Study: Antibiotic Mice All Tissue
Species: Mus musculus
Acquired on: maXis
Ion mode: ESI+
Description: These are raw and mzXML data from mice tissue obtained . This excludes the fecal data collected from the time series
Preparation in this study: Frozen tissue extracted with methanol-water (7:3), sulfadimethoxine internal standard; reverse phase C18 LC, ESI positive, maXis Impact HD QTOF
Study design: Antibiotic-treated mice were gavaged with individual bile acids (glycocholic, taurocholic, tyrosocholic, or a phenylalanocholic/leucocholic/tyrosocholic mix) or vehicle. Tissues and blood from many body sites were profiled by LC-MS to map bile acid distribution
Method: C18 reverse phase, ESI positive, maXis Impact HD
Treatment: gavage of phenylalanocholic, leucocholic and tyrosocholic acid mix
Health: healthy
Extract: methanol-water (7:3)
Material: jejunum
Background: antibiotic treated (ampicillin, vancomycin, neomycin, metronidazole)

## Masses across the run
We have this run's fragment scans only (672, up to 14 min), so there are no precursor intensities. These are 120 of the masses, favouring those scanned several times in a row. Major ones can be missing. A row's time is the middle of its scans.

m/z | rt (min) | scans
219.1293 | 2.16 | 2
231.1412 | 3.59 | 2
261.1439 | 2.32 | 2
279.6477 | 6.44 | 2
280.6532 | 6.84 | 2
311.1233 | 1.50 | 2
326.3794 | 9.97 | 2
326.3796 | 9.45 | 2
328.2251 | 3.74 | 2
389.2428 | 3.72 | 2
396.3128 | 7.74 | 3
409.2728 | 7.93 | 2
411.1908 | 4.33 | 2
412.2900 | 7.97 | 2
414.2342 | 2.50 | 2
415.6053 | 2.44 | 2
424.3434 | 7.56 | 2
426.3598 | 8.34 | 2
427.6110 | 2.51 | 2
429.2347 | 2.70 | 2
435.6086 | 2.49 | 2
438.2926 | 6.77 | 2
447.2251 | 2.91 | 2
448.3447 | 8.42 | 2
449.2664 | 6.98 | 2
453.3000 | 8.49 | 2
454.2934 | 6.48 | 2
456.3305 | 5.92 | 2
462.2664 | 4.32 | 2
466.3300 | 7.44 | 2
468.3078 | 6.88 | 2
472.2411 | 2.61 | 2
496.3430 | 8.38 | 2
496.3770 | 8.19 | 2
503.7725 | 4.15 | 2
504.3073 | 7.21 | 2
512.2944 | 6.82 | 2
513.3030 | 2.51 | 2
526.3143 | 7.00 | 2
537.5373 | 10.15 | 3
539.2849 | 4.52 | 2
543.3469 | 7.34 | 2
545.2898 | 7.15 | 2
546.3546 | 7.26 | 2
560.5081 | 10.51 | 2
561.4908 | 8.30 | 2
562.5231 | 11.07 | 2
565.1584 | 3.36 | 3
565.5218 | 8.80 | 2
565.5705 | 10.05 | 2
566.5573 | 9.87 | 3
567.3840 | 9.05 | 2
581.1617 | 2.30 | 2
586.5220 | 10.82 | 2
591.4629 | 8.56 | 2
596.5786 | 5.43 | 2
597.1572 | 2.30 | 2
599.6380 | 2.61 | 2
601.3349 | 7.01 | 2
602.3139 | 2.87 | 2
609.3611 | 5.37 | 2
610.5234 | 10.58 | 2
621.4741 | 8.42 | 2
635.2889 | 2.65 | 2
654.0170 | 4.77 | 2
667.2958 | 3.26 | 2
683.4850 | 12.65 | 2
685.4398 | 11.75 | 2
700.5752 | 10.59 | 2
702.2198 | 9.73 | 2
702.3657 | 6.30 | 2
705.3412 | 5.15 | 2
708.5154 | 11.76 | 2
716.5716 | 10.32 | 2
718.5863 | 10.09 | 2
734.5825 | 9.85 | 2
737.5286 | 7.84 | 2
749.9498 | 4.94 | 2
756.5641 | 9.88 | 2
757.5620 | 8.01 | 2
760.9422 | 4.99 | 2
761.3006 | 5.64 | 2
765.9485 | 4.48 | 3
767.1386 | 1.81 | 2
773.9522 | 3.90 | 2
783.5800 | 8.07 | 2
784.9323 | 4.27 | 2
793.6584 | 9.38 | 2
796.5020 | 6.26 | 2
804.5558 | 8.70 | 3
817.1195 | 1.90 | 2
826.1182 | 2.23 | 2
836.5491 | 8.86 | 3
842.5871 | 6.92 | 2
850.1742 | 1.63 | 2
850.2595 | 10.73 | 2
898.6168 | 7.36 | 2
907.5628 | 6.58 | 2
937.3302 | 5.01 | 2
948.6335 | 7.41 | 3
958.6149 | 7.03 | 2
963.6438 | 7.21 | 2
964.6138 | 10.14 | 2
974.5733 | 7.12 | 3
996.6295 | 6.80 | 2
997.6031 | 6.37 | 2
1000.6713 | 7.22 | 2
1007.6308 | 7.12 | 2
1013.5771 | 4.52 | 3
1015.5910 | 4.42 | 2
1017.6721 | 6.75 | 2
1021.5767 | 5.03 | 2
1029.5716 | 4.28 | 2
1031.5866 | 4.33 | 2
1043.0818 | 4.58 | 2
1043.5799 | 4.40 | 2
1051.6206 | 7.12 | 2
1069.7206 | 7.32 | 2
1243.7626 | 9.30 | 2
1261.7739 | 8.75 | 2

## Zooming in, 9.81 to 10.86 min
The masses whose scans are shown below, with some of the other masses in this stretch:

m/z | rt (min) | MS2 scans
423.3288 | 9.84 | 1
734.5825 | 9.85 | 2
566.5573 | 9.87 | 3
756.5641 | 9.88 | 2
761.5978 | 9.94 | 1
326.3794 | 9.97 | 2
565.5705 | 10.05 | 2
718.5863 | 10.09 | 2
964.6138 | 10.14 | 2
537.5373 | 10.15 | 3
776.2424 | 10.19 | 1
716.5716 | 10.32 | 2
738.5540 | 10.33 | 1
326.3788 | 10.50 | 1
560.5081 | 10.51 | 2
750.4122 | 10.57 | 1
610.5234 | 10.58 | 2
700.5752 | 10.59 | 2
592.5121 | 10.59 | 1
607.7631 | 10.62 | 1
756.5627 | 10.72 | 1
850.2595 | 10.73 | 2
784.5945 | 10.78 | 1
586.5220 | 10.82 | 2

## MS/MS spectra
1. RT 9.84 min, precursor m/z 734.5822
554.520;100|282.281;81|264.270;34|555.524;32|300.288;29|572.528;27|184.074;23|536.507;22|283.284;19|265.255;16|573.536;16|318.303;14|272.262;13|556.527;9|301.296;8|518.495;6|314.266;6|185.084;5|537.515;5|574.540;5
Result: C40H80NO10+; most likely C40H79NO10 as [M+H]+. No structure assigned. Class: Sphingolipids.
Annotated peaks:
  264.270 C18H34N+
  265.255 C18H33O+
  282.281 C18H36NO+
  300.288 C18H38NO2+
  314.266 C18H36NO3+
  318.303 C18H40NO3+
  536.507 C34H66NO3+
  554.520 C34H68NO4+
  572.528 C34H70NO5+

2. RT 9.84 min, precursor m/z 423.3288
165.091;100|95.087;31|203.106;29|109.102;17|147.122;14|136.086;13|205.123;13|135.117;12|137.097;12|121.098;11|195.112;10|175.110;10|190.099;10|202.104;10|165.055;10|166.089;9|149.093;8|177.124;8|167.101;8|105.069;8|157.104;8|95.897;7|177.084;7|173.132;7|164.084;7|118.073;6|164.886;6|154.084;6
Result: Best ion formula, uncertain: C29H43O2+. The call may need more than this one scan.
Annotated peaks:
  95.087 C7H11+
  105.069 C8H9+
  109.102 C8H13+
  135.117 C10H15+
  137.097 C9H13O+
  165.091 C10H13O2+
  173.132 C13H17+
  175.110 C12H15O+
  203.106 C13H15O2+
  205.123 C13H17O2+

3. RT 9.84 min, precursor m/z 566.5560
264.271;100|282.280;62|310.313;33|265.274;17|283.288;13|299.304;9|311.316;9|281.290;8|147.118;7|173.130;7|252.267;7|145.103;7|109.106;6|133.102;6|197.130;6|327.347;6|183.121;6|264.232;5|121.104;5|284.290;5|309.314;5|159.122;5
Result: Tentatively the lipid Cer 36:1;O2 (C36H71NO3, [M+H]+).
Annotated peaks:
  133.102 C10H13+
  145.103 C11H13+
  147.118 C11H15+
  252.267 C17H34N+
  264.232 C17H30NO+
  264.271 C18H34N+
  282.280 C18H36NO+
  309.314 C21H41O+
  310.313 C20H40NO+

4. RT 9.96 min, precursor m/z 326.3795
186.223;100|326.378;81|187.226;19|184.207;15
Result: [M]+ of C22H48N: Didecyl-dimethylammonium, CCCCCCCCCC[N+](C)(C)CCCCCCCCCC, or an isomer much like it. Class: Organonitrogen compounds.
Annotated peaks:
  184.207 C12H26N+
  186.223 C12H28N+
  326.378 C22H48N+ (precursor)

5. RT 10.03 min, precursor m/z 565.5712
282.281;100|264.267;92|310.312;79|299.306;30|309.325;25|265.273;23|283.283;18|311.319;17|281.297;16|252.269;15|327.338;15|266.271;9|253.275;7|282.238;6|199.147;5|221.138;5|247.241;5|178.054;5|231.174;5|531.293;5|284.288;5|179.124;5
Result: [M+H]+ of C36H72N2O2; a weak lead is N-[2-(hexadecanoylamino)ethyl]octadecanamide, CCCCCCCCCCCCCCCCCC(=O)NCCNC(=O)CCCCCCCCCCCCCCC or something close to it.
Annotated peaks:
  199.147 C15H19+
  231.174 C16H23O+
  247.241 C18H31+
  252.269 C17H34N+
  264.267 C18H34N+
  281.297 C18H37N2+
  282.281 C18H36NO+
  299.306 C18H39N2O+
  309.325 C20H41N2+
  310.312 C20H40NO+
  327.338 C20H43N2O+

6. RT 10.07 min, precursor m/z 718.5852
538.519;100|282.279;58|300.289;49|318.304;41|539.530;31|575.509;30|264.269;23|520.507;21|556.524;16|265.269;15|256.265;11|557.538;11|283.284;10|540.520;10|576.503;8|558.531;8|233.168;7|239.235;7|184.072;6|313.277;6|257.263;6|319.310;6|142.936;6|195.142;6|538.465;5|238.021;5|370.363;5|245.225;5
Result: C40H80NO9+; most likely C40H79NO9 as [M+H]+. No structure assigned.
Annotated peaks:
  239.235 C16H31O+
  245.225 C18H29+
  256.265 C16H34NO+
  264.269 C18H34N+
  282.279 C18H36NO+
  300.289 C18H38NO2+
  520.507 C34H66NO2+
  538.519 C34H68NO3+
  556.524 C34H70NO4+
  575.509 C37H67O4+

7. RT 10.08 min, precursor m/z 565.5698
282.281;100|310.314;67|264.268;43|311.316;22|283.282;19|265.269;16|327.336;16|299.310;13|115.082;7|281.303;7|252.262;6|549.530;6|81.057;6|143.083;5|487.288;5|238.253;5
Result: [M+H]+ of C36H72N2O2; a weak lead is N-[2-(hexadecanoylamino)ethyl]octadecanamide, CCCCCCCCCCCCCCCCCC(=O)NCCNC(=O)CCCCCCCCCCCCCCC or something close to it.
Annotated peaks:
  143.083 C6H11N2O2+
  238.253 C16H32N+
  264.268 C18H34N+
  282.281 C18H36NO+
  327.336 C20H43N2O+
  549.530 C35H69N2O2+ (CH4 lost)

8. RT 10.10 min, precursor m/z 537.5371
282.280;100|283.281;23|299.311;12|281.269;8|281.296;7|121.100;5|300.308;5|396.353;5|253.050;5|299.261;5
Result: [M+H]+ of C34H68N2O2; a weak lead is N-[2-(hexadecanoylamino)ethyl]hexadecanamide, CCCCCCCCCCCCCCCC(=O)NCCNC(=O)CCCCCCCCCCCCCCC or something close to it.
Annotated peaks:
  121.100 C9H13+
  281.296 C18H37N2+
  282.280 C18H36NO+

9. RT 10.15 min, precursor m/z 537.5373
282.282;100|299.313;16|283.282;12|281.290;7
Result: [M+H]+ of C34H68N2O2; a weak lead is N-[2-(hexadecanoylamino)ethyl]hexadecanamide, CCCCCCCCCCCCCCCC(=O)NCCNC(=O)CCCCCCCCCCCCCCC or something close to it.
Annotated peaks:
  282.282 C18H36NO+

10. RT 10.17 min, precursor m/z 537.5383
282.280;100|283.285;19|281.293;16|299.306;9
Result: [M+H]+ of C34H68N2O2; a weak lead is N-[2-(hexadecanoylamino)ethyl]hexadecanamide, CCCCCCCCCCCCCCCC(=O)NCCNC(=O)CCCCCCCCCCCCCCC or something close to it.
Annotated peaks:
  281.293 C18H37N2+
  282.280 C18H36NO+
  299.306 C18H39N2O+

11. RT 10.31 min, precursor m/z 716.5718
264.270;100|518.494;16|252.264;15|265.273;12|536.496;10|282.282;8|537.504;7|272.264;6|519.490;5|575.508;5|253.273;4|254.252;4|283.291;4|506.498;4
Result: C40H78NO9+; most likely C40H77NO9 as [M+H]+. No structure assigned.
Annotated peaks:
  264.270 C18H34N+
  506.498 C33H64NO2+
  518.494 C34H64NO2+
  519.490 C38H63+
  537.504 C38H65O+
  575.508 C37H67O4+

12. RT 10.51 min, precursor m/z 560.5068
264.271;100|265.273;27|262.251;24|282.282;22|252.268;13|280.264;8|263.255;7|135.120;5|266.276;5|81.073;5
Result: C36H66NO3+; most likely C36H65NO3 as [M+H]+. No structure assigned.
Annotated peaks:
  252.268 C17H34N+
  262.251 C18H32N+
  264.271 C18H34N+
  280.264 C18H34NO+
  282.282 C18H36NO+

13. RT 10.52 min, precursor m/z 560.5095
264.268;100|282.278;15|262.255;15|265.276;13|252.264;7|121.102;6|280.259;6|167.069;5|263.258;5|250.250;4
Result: C36H66NO3+; most likely C36H65NO3 as [M+H]+. No structure assigned.
Annotated peaks:
  121.102 C9H13+
  167.069 C9H11O3+
  250.250 C17H32N+
  262.255 C18H32N+
  264.268 C18H34N+
  282.278 C18H36NO+

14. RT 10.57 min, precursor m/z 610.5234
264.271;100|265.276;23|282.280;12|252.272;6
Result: Likely the lipid Cer 40:7;O2 (C40H67NO3, [M+H]+).
Annotated peaks:
  264.271 C18H34N+
  282.280 C18H36NO+

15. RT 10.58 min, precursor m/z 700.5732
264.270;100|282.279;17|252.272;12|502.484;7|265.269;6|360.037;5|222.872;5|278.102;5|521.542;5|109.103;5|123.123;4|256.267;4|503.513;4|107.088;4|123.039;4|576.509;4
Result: Tentatively the lipid HexCer 34:1;O2 (C40H77NO8, [M+H]+).
Annotated peaks:
  264.270 C18H34N+
  282.279 C18H36NO+
  502.484 C30H64NO4+
  503.513 C35H67O+

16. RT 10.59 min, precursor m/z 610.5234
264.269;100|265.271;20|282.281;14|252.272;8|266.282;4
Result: Likely the lipid Cer 40:7;O2 (C40H67NO3, [M+H]+).
Annotated peaks:
  264.269 C18H34N+
  266.282 C18H36N+
  282.281 C18H36NO+

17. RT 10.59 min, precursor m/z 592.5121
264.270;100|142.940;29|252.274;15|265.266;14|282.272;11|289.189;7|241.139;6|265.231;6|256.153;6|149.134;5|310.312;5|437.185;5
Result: Tentatively the lipid Cer 40:7;O2 (C40H67NO3, [M+H-H2O]+). This ion alone may not settle the call.
Annotated peaks:
  149.134 C11H17+
  264.270 C18H34N+
  310.312 C20H40NO+

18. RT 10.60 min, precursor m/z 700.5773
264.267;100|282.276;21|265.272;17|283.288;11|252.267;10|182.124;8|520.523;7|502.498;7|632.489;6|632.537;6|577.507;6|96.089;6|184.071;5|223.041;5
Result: Tentatively the lipid HexCer 34:1;O2 (C40H77NO8, [M+H]+).
Annotated peaks:
  252.267 C17H34N+
  264.267 C18H34N+
  282.276 C18H36NO+
  502.498 C34H64NO+
  577.507 C33H69O7+

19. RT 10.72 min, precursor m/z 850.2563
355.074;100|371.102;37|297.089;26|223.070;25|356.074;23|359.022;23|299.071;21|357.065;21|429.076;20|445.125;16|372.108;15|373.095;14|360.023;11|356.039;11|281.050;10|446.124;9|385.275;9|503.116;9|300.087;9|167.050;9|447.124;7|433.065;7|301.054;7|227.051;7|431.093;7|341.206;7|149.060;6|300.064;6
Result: Likely siloxane background ion. This scan alone may not settle the call.

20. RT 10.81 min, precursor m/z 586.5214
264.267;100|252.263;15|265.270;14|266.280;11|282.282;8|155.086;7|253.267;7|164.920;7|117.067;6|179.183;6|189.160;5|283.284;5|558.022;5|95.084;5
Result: C38H68NO3+; most likely C38H67NO3 as [M+H]+. No structure assigned.
Annotated peaks:
  95.084 C7H11+
  155.086 C12H11+
  264.267 C18H34N+
  282.282 C18H36NO+

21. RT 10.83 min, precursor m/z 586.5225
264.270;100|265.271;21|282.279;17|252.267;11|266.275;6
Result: C38H68NO3+; most likely C38H67NO3 as [M+H]+. No structure assigned.
Annotated peaks:
  252.267 C17H34N+
  264.270 C18H34N+
  282.279 C18H36NO+

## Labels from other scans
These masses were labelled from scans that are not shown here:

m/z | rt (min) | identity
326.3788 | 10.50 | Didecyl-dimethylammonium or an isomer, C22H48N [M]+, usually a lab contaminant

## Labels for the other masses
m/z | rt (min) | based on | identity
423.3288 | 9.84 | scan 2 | tentatively C29H43O2+
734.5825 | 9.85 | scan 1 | probably C40H79NO10 [M+H]+
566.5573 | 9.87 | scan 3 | tentatively Cer 36:1;O2, C36H71NO3 [M+H]+
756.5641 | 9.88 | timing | probably [M+Na]+ of the molecule that gives 734.5825 (C40H79NO10)
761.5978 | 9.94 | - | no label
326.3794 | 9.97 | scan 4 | Didecyl-dimethylammonium or an isomer, C22H48N [M]+, usually a lab contaminant
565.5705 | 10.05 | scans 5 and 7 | tentatively N-[2-(hexadecanoylamino)ethyl]octadecanamide or an isomer, C36H72N2O2 [M+H]+, usually a lab contaminant
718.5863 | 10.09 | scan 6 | probably C40H79NO9 [M+H]+
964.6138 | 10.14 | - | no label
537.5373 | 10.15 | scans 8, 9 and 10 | tentatively N-[2-(hexadecanoylamino)ethyl]hexadecanamide or an isomer, C34H68N2O2 [M+H]+, usually a lab contaminant
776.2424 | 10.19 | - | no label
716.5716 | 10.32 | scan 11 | probably C40H77NO9 [M+H]+
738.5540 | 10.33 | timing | probably [M+Na]+ of the molecule that gives 716.5716 (C40H77NO9)
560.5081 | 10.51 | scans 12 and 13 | probably C36H65NO3 [M+H]+
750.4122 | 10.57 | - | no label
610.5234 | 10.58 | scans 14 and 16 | likely Cer 40:7;O2, C40H67NO3 [M+H]+
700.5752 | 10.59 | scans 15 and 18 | tentatively HexCer 34:1;O2, C40H77NO8 [M+H]+
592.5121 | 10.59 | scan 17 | tentatively Cer 40:7;O2, C40H67NO3 [M+H-H2O]+
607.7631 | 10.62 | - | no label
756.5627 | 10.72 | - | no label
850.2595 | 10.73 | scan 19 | probably a siloxane background ion
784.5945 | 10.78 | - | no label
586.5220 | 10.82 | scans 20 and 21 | probably C38H67NO3 [M+H]+

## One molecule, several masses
- At 9.85 min, 2 masses probably come from one molecule, C40H79NO10: 734.5825 [M+H]+ and 756.5641 [M+Na]+.
- At 10.32 min, 2 masses probably come from one molecule, C40H77NO9: 716.5716 [M+H]+ and 738.5540 [M+Na]+.